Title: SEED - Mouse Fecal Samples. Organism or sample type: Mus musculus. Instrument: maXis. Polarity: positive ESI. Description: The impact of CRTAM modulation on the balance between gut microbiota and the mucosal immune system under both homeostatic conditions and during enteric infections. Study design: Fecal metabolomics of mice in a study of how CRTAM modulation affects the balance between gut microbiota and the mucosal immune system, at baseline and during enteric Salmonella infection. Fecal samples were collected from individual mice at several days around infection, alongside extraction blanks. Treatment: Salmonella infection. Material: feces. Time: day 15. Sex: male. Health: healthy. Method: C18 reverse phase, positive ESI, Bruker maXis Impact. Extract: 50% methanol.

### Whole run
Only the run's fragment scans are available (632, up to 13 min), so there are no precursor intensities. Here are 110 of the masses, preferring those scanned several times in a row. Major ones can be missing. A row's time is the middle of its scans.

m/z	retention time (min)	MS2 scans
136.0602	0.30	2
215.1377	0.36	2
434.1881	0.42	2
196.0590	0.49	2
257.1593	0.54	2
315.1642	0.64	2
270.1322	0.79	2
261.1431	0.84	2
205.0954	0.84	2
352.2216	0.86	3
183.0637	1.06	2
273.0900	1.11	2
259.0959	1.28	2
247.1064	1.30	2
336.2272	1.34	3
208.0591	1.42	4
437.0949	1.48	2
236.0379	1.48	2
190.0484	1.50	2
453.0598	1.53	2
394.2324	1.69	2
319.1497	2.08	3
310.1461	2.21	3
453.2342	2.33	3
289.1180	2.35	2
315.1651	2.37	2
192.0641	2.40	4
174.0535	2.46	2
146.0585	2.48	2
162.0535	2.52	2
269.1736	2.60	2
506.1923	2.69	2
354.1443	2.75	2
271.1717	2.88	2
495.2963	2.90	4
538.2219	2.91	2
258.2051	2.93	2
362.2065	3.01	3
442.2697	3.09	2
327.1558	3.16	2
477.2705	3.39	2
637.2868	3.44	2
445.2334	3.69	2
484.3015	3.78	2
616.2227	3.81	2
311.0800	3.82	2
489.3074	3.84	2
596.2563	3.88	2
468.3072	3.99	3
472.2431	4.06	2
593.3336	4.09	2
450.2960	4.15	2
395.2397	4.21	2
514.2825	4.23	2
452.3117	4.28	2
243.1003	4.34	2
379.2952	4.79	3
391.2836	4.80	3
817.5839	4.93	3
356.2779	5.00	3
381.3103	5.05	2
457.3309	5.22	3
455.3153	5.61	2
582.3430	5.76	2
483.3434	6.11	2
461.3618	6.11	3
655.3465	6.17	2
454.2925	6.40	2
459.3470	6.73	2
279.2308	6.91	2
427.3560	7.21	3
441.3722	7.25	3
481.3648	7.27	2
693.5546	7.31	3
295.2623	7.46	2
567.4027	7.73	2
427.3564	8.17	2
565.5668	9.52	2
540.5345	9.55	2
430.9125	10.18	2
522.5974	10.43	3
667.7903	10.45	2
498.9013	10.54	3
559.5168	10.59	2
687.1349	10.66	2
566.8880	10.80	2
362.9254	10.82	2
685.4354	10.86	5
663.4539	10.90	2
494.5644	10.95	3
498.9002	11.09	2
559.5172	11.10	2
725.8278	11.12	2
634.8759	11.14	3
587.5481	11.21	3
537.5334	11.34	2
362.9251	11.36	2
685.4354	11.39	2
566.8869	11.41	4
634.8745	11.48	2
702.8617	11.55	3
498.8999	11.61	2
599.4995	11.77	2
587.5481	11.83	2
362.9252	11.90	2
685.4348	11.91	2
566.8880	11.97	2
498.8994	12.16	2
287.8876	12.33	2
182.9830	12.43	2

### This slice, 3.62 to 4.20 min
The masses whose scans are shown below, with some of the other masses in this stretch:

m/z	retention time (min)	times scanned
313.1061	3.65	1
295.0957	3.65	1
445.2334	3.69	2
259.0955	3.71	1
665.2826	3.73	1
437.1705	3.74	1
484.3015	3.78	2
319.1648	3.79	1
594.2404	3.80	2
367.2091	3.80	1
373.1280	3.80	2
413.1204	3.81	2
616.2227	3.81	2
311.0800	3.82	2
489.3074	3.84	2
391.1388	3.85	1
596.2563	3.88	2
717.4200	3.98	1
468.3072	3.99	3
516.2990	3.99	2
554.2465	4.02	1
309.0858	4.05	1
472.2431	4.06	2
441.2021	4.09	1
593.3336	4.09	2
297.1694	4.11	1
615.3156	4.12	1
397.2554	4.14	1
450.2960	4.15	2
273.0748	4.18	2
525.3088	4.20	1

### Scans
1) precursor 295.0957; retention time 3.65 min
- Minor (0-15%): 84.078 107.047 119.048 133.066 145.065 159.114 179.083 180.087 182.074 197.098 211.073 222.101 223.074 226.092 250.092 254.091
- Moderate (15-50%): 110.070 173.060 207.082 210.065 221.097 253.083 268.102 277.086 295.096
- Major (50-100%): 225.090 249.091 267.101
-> Ion formula C18H15O4+; adduct and structure open. Estimated probability 1.00.
Peak formulas, by exact mass: 295.096 C18H15O4+ precursor | 277.086 C18H13O3+ (H2O lost) | 267.101 C17H15O3+ (CO lost) | 253.083 C16H13O3+ (C2H2O lost) | 249.091 C17H13O2+ (CH2O2 lost) | 225.090 C15H13O2+ (C3H2O2 lost) | 223.074 C15H11O2+ (C3H4O2 lost) | 211.073 C14H11O2+ (C4H4O2 lost) | 179.083 C14H11+ (C4H4O4 lost) | 119.048 C8H7O+ (C10H8O3 lost) | 107.047 C7H7O+ (C11H8O3 lost)

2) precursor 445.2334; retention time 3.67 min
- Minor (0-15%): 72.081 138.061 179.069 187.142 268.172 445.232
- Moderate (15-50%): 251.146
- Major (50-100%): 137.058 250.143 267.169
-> [M+H]+ of C24H32N2O6; best candidate, uncertain: JBIR-94, COc1cc(CCC(=O)NCCCCNC(=O)CCc2ccc(O)c(OC)c2)ccc1O. Estimated probability 0.67.
Peak formulas, by exact mass: 445.232 C24H33N2O6+ precursor | 250.143 C14H20NO3+ (C10H13NO3 lost) | 179.069 C10H11O3+ | 137.058 C8H9O2+
Possible structures for C24H32N2O6 [M+H]+ (probability): JBIR-94, COc1cc(CCC(=O)NCCCCNC(=O)CCc2ccc(O)c(OC)c2)ccc1O: 0.67 | none of these: 0.33

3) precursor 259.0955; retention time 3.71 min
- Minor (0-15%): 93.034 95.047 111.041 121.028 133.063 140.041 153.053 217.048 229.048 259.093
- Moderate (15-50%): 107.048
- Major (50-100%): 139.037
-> Ion C15H15O4+, likely [M+H]+ of C15H14O4; structure open. Estimated probability 0.88.
Peak formulas, by exact mass: 259.093 C15H15O4+ precursor | 229.048 C13H9O4+ (C2H6 lost) | 153.053 C8H9O3+ (C7H6O lost) | 139.037 C7H7O3+ (C8H8O lost) | 107.048 C7H7O+ (C8H8O3 lost) | 93.034 C6H5O+ (C9H10O3 lost)
Possible structures for C15H14O4 [M+H]+ (probability): Apigeniflavan, Oc1ccc(C2CCc3c(O)cc(O)cc3O2)cc1: 0.13 | 5'-Hydroxyequol, Oc1ccc(C2COc3cc(O)cc(O)c3C2)cc1: 0.11 | none of these: 0.76

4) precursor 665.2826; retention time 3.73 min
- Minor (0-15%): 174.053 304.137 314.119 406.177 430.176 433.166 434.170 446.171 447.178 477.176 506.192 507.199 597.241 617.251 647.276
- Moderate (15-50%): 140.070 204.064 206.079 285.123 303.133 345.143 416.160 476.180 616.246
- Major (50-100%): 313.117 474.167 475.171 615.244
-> Ion C34H41N4O10+, likely [M+H]+ of C34H40N4O10; structure open. Estimated probability 0.93. Likely class: Tetrapyrroles and derivatives.
Peak formulas, by exact mass: 615.244 C33H35N4O8+ | 597.241 C31H37N2O10+ (C3H4N2 lost) | 447.178 C27H27O6+ | 433.166 C20H25N4O7+ | 206.079 C11H12NO3+ | 204.064 C11H10NO3+ | 174.053 C10H8NO2+ | 140.070 C7H10NO2+

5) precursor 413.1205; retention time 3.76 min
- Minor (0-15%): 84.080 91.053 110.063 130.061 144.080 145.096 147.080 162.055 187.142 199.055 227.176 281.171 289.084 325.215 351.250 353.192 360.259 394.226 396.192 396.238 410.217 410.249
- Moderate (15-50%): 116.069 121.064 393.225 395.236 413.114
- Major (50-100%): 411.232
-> Small ions: 116.069 C5H10NO2+, 84.080 C5H10N+.

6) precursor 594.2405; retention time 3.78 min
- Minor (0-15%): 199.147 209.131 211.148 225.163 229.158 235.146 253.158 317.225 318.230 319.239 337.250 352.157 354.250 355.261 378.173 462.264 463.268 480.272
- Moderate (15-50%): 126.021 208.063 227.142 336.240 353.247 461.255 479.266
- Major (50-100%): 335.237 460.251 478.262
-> Ion C26H44NO10S2+, likely [M+H]+ of C26H43NO10S2; structure open. Estimated probability 0.86. Likely class: Steroids and steroid derivatives.
Peak formulas, by exact mass: 235.146 C18H19+ | 209.131 C16H17+ | 208.063 C7H14NO4S+ | 126.021 C2H8NO3S+
Possible structures for C26H43NO10S2 [M+H]+ (probability): CC(CCC(=O)NCCS(=O)(=O)O)C1CCC2C3C(=O)CC4CC(OS(=O)(=O)O)CCC4(C)C3CC(O)C12C (in silico): 0.04 | CC(CCC(=O)NCCS(=O)(=O)O)C1CCC2C3C(OS(=O)(=O)O)CC4CC(=O)CCC4(C)C3CC(O)C12C (in silico): 0.03 | CC(CCC(=O)NCCS(=O)(=O)O)C1CCC2C3C(O)CC4CC(=O)CCC4(C)C3CC(OS(=O)(=O)O)C12C (in silico): 0.03 | none of these: 0.90

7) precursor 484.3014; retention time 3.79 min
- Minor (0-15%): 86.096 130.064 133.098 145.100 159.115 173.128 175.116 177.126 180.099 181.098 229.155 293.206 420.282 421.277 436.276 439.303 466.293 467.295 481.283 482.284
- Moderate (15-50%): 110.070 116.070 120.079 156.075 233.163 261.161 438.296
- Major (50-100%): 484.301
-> Best ion formula, uncertain: C24H42N3O7+. A better scan would help confirm this. Estimated probability 0.69.
Peak formulas, by exact mass: 484.301 C24H42N3O7+ precursor | 438.296 C23H40N3O5+ (CH2O2 lost) | 436.276 C23H38N3O5+ (CH4O2 lost) | 420.282 C23H38N3O4+ (CH2O2 + H2O lost) | 261.161 C20H21+ | 233.163 C14H21N2O+ | 229.155 C16H21O+ | 181.098 C14H13+ | 180.099 C10H14NO2+ | 177.126 C12H17O+ | 173.128 C8H17N2O2+ | 159.115 C12H15+ | 156.075 C6H10N3O2+ | 145.100 C11H13+ | 130.064 C9H8N+ | 120.079 C8H10N+ | 116.070 C5H10NO2+ | 110.070 C5H8N3+ | 86.096 C5H12N+

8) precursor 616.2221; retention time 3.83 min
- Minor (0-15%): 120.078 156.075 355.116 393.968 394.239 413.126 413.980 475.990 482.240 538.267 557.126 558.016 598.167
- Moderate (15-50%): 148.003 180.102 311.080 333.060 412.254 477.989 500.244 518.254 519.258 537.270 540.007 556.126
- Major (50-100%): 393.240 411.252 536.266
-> Comes out with scan 6, and together they fit one molecule, C26H43NO10S2, as [M+H]+ there and [M+Na]+ here. That would make the ion C26H43NNaO10S2+.
Peak formulas, by exact mass: 519.258 C25H43O9S+ (CNNaOS lost) | 518.254 C26H41NNaO6S+ (H2O4S lost) | 482.240 C21H40NO9S+ (C5H3NaOS lost) | 180.102 C7H18NO2S+ | 156.075 C9H11NNa+

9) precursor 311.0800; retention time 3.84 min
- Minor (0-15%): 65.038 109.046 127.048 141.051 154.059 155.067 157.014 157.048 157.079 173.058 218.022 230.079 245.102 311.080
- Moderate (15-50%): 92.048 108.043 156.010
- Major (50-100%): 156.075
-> [M+H]+ of Sulfadimethoxine (C12H14N4O4S); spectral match. COc1cc(NS(=O)(=O)c2ccc(N)cc2)nc(OC)n1 Could also be Sulfadoxine (COc1ncnc(NS(=O)(=O)c2ccc(N)cc2)c1OC). Belongs to Benzenoids > Benzene and substituted derivatives.
Peak formulas, by exact mass: 311.080 C12H15N4O4S+ precursor | 245.102 C12H13N4O2+ (H2O2S lost) | 218.022 C6H8N3O4S+ (C6H7N lost) | 156.075 C6H10N3O2+ (C6H5NO2S lost) | 156.010 C6H6NO2S+ (C6H9N3O2 lost) | 154.059 C6H8N3O2+ (C6H7NO2S lost) | 127.048 C5H7N2O2+ (C7H8N2O2S lost) | 108.043 C6H6NO+ | 92.048 C6H6N+ | 65.038 C5H5+

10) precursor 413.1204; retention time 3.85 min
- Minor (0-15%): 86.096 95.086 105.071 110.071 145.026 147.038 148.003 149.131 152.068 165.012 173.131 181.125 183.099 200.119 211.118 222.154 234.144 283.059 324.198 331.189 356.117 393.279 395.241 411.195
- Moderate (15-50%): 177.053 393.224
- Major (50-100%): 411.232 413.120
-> Small ions: 149.131 C11H17+, 95.086 C7H11+, 86.096 C5H12N+.

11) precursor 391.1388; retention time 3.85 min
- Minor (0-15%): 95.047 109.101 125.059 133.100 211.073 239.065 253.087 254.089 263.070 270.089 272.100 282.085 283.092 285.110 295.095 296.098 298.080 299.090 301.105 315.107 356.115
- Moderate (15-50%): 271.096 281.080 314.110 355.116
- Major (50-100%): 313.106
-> Ion C20H23O8+, likely [M+H]+ of C20H22O8; structure open. Estimated probability 0.83.
Peak formulas, by exact mass: 355.116 C20H19O6+ (2 H2O lost) | 313.106 C18H17O5+ (C2H6O3 lost) | 295.095 C18H15O4+ | 285.110 C17H17O4+ (C3H6O4 lost) | 283.092 C17H15O4+ (C3H8O4 lost) | 281.080 C17H13O4+ | 271.096 C16H15O4+ (C4H8O4 lost) | 253.087 C9H17O8+ (C11H6 lost)
Possible structures for C20H22O8 [M+H]+ (probability): COc1cc(CCC(=O)O)cc(-c2cc(CCC(=O)O)cc(OC)c2O)c1O: 0.30 | COc1ccc(-c2c(CCC(=O)O)cc(OC)c(OC)c2OC)c(C(=O)O)c1: 0.04 | none of these: 0.66

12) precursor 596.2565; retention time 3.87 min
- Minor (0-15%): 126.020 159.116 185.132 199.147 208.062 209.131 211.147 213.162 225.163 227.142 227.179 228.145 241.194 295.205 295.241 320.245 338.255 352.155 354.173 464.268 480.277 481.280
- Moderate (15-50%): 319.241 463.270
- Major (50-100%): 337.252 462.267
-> [M+H]+ of C26H45NO10S2; a weak lead is 3-Sulfocholyltaurine, CC(CCC(=O)NCCS(=O)(=O)O)C1CCC2C3C(O)CC4CC(OS(=O)(=O)O)CCC4(C)C3CC(O)C12C or something close to it. Estimated probability 0.53. Likely class: Steroids and steroid derivatives.
Peak formulas, by exact mass: 213.162 C16H21+ | 209.131 C16H17+ | 208.062 C7H14NO4S+ | 199.147 C15H19+ | 126.020 C2H8NO3S+
Possible structures for C26H45NO10S2 [M+H]+ (probability): 3-Sulfocholyltaurine, CC(CCC(=O)NCCS(=O)(=O)O)C1CCC2C3C(O)CC4CC(OS(=O)(=O)O)CCC4(C)C3CC(O)C12C: 0.40 | CC(CCC(=O)NCCS(=O)(=O)O)C1CCC2C3C(OS(=O)(=O)O)CC4CC(O)CCC4(C)C3CC(O)C12C: 0.13 | CC(CCC(=O)NCCS(=O)(=O)O)C1CCC2C3C(OS(=O)(=O)O)C(O)C4CC(O)CCC4(C)C3CCC12C: 0.06 | none of these: 0.41

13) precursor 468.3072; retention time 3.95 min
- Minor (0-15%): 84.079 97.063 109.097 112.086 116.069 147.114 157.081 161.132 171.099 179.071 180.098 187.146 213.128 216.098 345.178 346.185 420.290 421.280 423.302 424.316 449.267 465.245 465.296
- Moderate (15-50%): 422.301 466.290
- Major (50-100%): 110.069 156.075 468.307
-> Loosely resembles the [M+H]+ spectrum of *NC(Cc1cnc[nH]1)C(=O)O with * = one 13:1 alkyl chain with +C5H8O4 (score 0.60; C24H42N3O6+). Ranked ion formulas (unconfirmed): C24H42N3O6+ 0.17. Mass differences fit CH2O2 to 422.301. Small ions: 116.069 C5H10NO2+.

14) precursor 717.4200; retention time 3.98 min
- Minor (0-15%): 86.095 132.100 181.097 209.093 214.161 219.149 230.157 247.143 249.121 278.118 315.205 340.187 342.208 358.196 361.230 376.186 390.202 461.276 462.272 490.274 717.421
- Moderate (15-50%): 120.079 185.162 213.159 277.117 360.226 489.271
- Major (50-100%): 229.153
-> Ion C36H57N6O9+, likely [M+H]+ of C36H56N6O9; structure open. Estimated probability 0.99.
Peak formulas, by exact mass: 489.271 C23H41N2O9+ | 340.187 C21H26NO3+ | 249.121 C13H17N2O3+ | 229.153 C11H21N2O3+ | 213.159 C11H21N2O2+ | 209.093 C15H13O+ | 185.162 C10H21N2O+ | 120.079 C8H10N+

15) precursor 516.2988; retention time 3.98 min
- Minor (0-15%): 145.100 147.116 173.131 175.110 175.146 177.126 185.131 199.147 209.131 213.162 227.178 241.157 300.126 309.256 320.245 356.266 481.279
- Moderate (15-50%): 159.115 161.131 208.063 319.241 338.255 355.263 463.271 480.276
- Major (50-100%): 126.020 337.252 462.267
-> Ion C26H46NO7S+, likely [M+H]+ of C26H45NO7S; structure open. Estimated probability 0.99. Likely class: Steroids and steroid derivatives.
Peak formulas, by exact mass: 480.276 C26H42NO5S+ (2 H2O lost) | 462.267 C26H40NO4S+ (3 H2O lost) | 300.126 C14H22NO4S+ | 213.162 C16H21+ | 209.131 C16H17+ | 208.063 C7H14NO4S+ | 199.147 C15H19+ | 185.131 C14H17+ | 177.126 C12H17O+ | 175.146 C13H19+ | 175.110 C12H15O+ | 173.131 C13H17+ | 161.131 C12H17+ | 159.115 C12H15+ | 147.116 C11H15+ | 145.100 C11H13+ | 126.020 C2H8NO3S+

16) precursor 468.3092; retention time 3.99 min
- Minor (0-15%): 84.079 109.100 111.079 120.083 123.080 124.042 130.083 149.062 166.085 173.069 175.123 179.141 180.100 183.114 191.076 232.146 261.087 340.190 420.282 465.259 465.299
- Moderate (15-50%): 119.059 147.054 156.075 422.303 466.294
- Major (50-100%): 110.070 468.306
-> Ion formula C24H42N3O6+; adduct and structure open. A better scan would help confirm this. Estimated probability 0.93.
Peak formulas, by exact mass: 468.306 C24H42N3O6+ precursor | 420.282 C23H38N3O4+ (CH4O2 lost) | 340.190 C21H26NO3+ | 183.114 C14H15+ | 180.100 C10H14NO2+ | 179.141 C12H19O+ | 173.069 C10H9N2O+ | 166.085 C9H12NO2+ | 156.075 C6H10N3O2+ | 147.054 C8H7N2O+ | 123.080 C8H11O+ | 119.059 C7H7N2+ | 111.079 C7H11O+ | 110.070 C5H8N3+ | 109.100 C8H13+ | 84.079 C5H10N+
Possible structures for C24H41N3O6 [M+H]+ (probability): O=C(O)CCCCCCCCCCCCCCCC(O)C(=O)NC(Cc1cnc[nH]1)C(=O)O (in silico): 0.08 | CCCCCCCCC1OOC(CCCCCCCC(=O)NC(Cc2cnc[nH]2)C(=O)O)O1 (in silico): 0.04 | none of these: 0.88

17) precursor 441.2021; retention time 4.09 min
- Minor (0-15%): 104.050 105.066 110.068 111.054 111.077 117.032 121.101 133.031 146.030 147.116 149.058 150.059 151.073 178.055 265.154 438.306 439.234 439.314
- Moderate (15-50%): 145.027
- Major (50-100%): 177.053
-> Formula C24H28N2O6, ion [M+H]+. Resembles Diferuloyl putrescine (c1(C=CC(=O)NCCCCNC(=O)C=Cc2ccc(O)c(OC)c2)ccc(O)c(OC)c1) but not peak for peak; possibly an isomer. Belongs to Phenols.
Peak formulas, by exact mass: 177.053 C10H9O3+ | 149.058 C9H9O2+ | 145.027 C9H5O2+ | 117.032 C8H5O+

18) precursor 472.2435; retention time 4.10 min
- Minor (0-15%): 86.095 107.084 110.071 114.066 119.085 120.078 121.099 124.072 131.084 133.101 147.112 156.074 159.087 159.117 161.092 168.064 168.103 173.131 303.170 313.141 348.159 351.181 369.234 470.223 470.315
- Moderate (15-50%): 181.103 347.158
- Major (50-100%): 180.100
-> Small ions: 119.085 C9H11+, 86.095 C5H12N+.

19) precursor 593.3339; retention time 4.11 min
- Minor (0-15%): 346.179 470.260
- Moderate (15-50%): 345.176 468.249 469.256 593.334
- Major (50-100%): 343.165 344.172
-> Ion C33H45N4O6+, likely [M+H]+ of C33H44N4O6; structure open. Estimated probability 0.74. Likely class: Tetrapyrroles and derivatives.
Peak formulas, by exact mass: 593.334 C33H45N4O6+ precursor | 469.256 C28H37O6+ (C5H8N4 lost) | 468.249 C31H34NO3+ | 344.172 C22H22N3O+
Possible structures for C33H44N4O6 [M+H]+ (probability): CCC1=C(C)C(Cc2[nH]c(C=C3N=C(CC4NC(=O)C(C)C4CC)C(C)=C3CCC(=O)O)c(CCC(=O)O)c2C)NC1=O (in silico): 0.16 | none of these: 0.84

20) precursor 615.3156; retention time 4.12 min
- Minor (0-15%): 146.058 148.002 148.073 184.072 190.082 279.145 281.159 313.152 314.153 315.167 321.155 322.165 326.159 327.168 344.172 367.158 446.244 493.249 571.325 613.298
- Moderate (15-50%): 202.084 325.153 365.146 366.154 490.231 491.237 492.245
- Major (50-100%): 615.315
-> Appears at about the same time as scan 19, and the two masses fit one molecule, C33H44N4O6, as [M+H]+ there and [M+Na]+ here. [M+Na]+ of C33H44N4O6; best candidate, uncertain: Urobilinogen, CCC1=C(C)C(Cc2[nH]c(Cc3[nH]c(CC4NC(=O)C(C)=C4CC)c(C)c3CCC(=O)O)c(CCC(=O)O)c2C)NC1=O. Estimated probability 0.60. Likely class: Tetrapyrroles and derivatives.
Peak formulas, by exact mass: 615.315 C33H44N4NaO6+ precursor | 571.325 C32H44N4NaO4+ (CO2 lost) | 366.154 C22H21N3NaO+ | 146.058 C9H8NO+
Possible structures for C33H44N4O6 [M+Na]+ (probability): Urobilinogen, CCC1=C(C)C(Cc2[nH]c(Cc3[nH]c(CC4NC(=O)C(C)=C4CC)c(C)c3CCC(=O)O)c(CCC(=O)O)c2C)NC1=O: 0.60 | CCC1=C(C)C(Cc2[nH]c(Cc3[nH]c(CC4NC(=O)C(CC)=C4C)c(C)c3CCC(=O)O)c(CCC(=O)O)c2C)NC1=O: 0.05 | none of these: 0.35

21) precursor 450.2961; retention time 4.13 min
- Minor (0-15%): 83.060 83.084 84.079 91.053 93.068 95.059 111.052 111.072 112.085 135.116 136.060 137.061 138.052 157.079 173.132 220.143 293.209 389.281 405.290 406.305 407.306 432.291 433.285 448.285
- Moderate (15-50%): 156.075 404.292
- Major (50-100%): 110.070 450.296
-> Ion C24H40N3O5+, likely [M+H]+ of C24H39N3O5; structure open. Estimated probability 0.74. Likely class: Carboxylic acids and derivatives.
Peak formulas, by exact mass: 450.296 C24H40N3O5+ precursor | 406.305 C23H40N3O3+ (CO2 lost) | 156.075 C6H10N3O2+ | 136.060 C4H10NO4+ | 112.085 C5H10N3+ | 110.070 C5H8N3+ | 95.059 C5H7N2+ | 83.060 C4H7N2+

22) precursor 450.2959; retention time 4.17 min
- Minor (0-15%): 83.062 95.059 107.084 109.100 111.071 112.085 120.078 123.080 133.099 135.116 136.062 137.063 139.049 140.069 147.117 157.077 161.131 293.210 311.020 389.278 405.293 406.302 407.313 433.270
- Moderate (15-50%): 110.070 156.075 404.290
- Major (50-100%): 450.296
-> Ion C24H40N3O5+, likely [M+H]+ of C24H39N3O5; structure open. Estimated probability 0.78. Likely class: Carboxylic acids and derivatives.
Peak formulas, by exact mass: 450.296 C24H40N3O5+ precursor | 406.302 C23H40N3O3+ (CO2 lost) | 404.290 C23H38N3O3+ (CH2O2 lost) | 389.278 C23H37N2O3+ (CH3NO2 lost) | 161.131 C12H17+ | 156.075 C6H10N3O2+ | 140.069 C7H10NO2+ | 139.049 C6H7N2O2+ | 135.116 C10H15+ | 120.078 C8H10N+ | 112.085 C5H10N3+ | 110.070 C5H8N3+ | 109.100 C8H13+ | 95.059 C5H7N2+

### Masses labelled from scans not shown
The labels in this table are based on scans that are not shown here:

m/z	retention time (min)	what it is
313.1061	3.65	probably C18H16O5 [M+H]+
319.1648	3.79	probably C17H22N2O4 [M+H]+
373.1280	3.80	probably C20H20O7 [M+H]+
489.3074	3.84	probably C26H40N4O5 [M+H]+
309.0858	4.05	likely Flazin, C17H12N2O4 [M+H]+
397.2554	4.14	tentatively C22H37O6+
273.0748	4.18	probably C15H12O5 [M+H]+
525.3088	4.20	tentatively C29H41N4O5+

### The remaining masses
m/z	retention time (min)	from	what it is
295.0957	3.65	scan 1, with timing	probably [M+H-H2O]+ of the molecule that gives 313.1061 (C18H16O5)
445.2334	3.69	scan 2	tentatively JBIR-94, C24H32N2O6 [M+H]+
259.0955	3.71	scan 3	probably C15H14O4 [M+H]+
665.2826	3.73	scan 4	probably C34H40N4O10 [M+H]+
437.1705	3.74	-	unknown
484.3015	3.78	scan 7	tentatively C24H42N3O7+
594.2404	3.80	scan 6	probably C26H43NO10S2 [M+H]+
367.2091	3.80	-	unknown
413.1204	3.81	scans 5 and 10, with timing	probably [M+Na]+ of the molecule that gives 391.1388 (C20H22O8)
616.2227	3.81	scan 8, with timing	probably [M+Na]+ of the molecule that gives 594.2404 (C26H43NO10S2)
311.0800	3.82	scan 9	putatively Sulfadimethoxine or an isomer, C12H14N4O4S [M+H]+, often an added standard
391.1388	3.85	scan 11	probably C20H22O8 [M+H]+
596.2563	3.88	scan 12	tentatively 3-Sulfocholyltaurine or an isomer, C26H45NO10S2 [M+H]+
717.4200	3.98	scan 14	probably C36H56N6O9 [M+H]+
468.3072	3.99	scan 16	probably C24H42N3O6+
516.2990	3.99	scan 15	probably C26H45NO7S [M+H]+
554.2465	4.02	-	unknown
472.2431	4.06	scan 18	unknown
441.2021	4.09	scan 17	tentatively Diferuloyl putrescine or an isomer, C24H28N2O6 [M+H]+
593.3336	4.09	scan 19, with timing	probably [M+H]+ of the molecule that gives 615.3156 (tentatively Urobilinogen)
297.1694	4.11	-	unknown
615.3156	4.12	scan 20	tentatively Urobilinogen, C33H44N4O6 [M+Na]+
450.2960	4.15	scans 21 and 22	probably C24H39N3O5 [M+H]+

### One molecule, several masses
- At 3.65 min, 2 masses probably come from one molecule, C18H16O5: 313.1061 [M+H]+ and 295.0957 [M+H-H2O]+.
- At 3.80 min, 2 masses probably come from one molecule, C26H43NO10S2: 594.2404 [M+H]+ and 616.2227 [M+Na]+.
- At 3.85 min, 2 masses probably come from one molecule, C20H22O8: 391.1388 [M+H]+ and 413.1204 [M+Na]+.
- At 4.12 min, 2 masses probably come from one molecule, tentatively Urobilinogen (C33H44N4O6): 615.3156 [M+Na]+ and 593.3336 [M+H]+.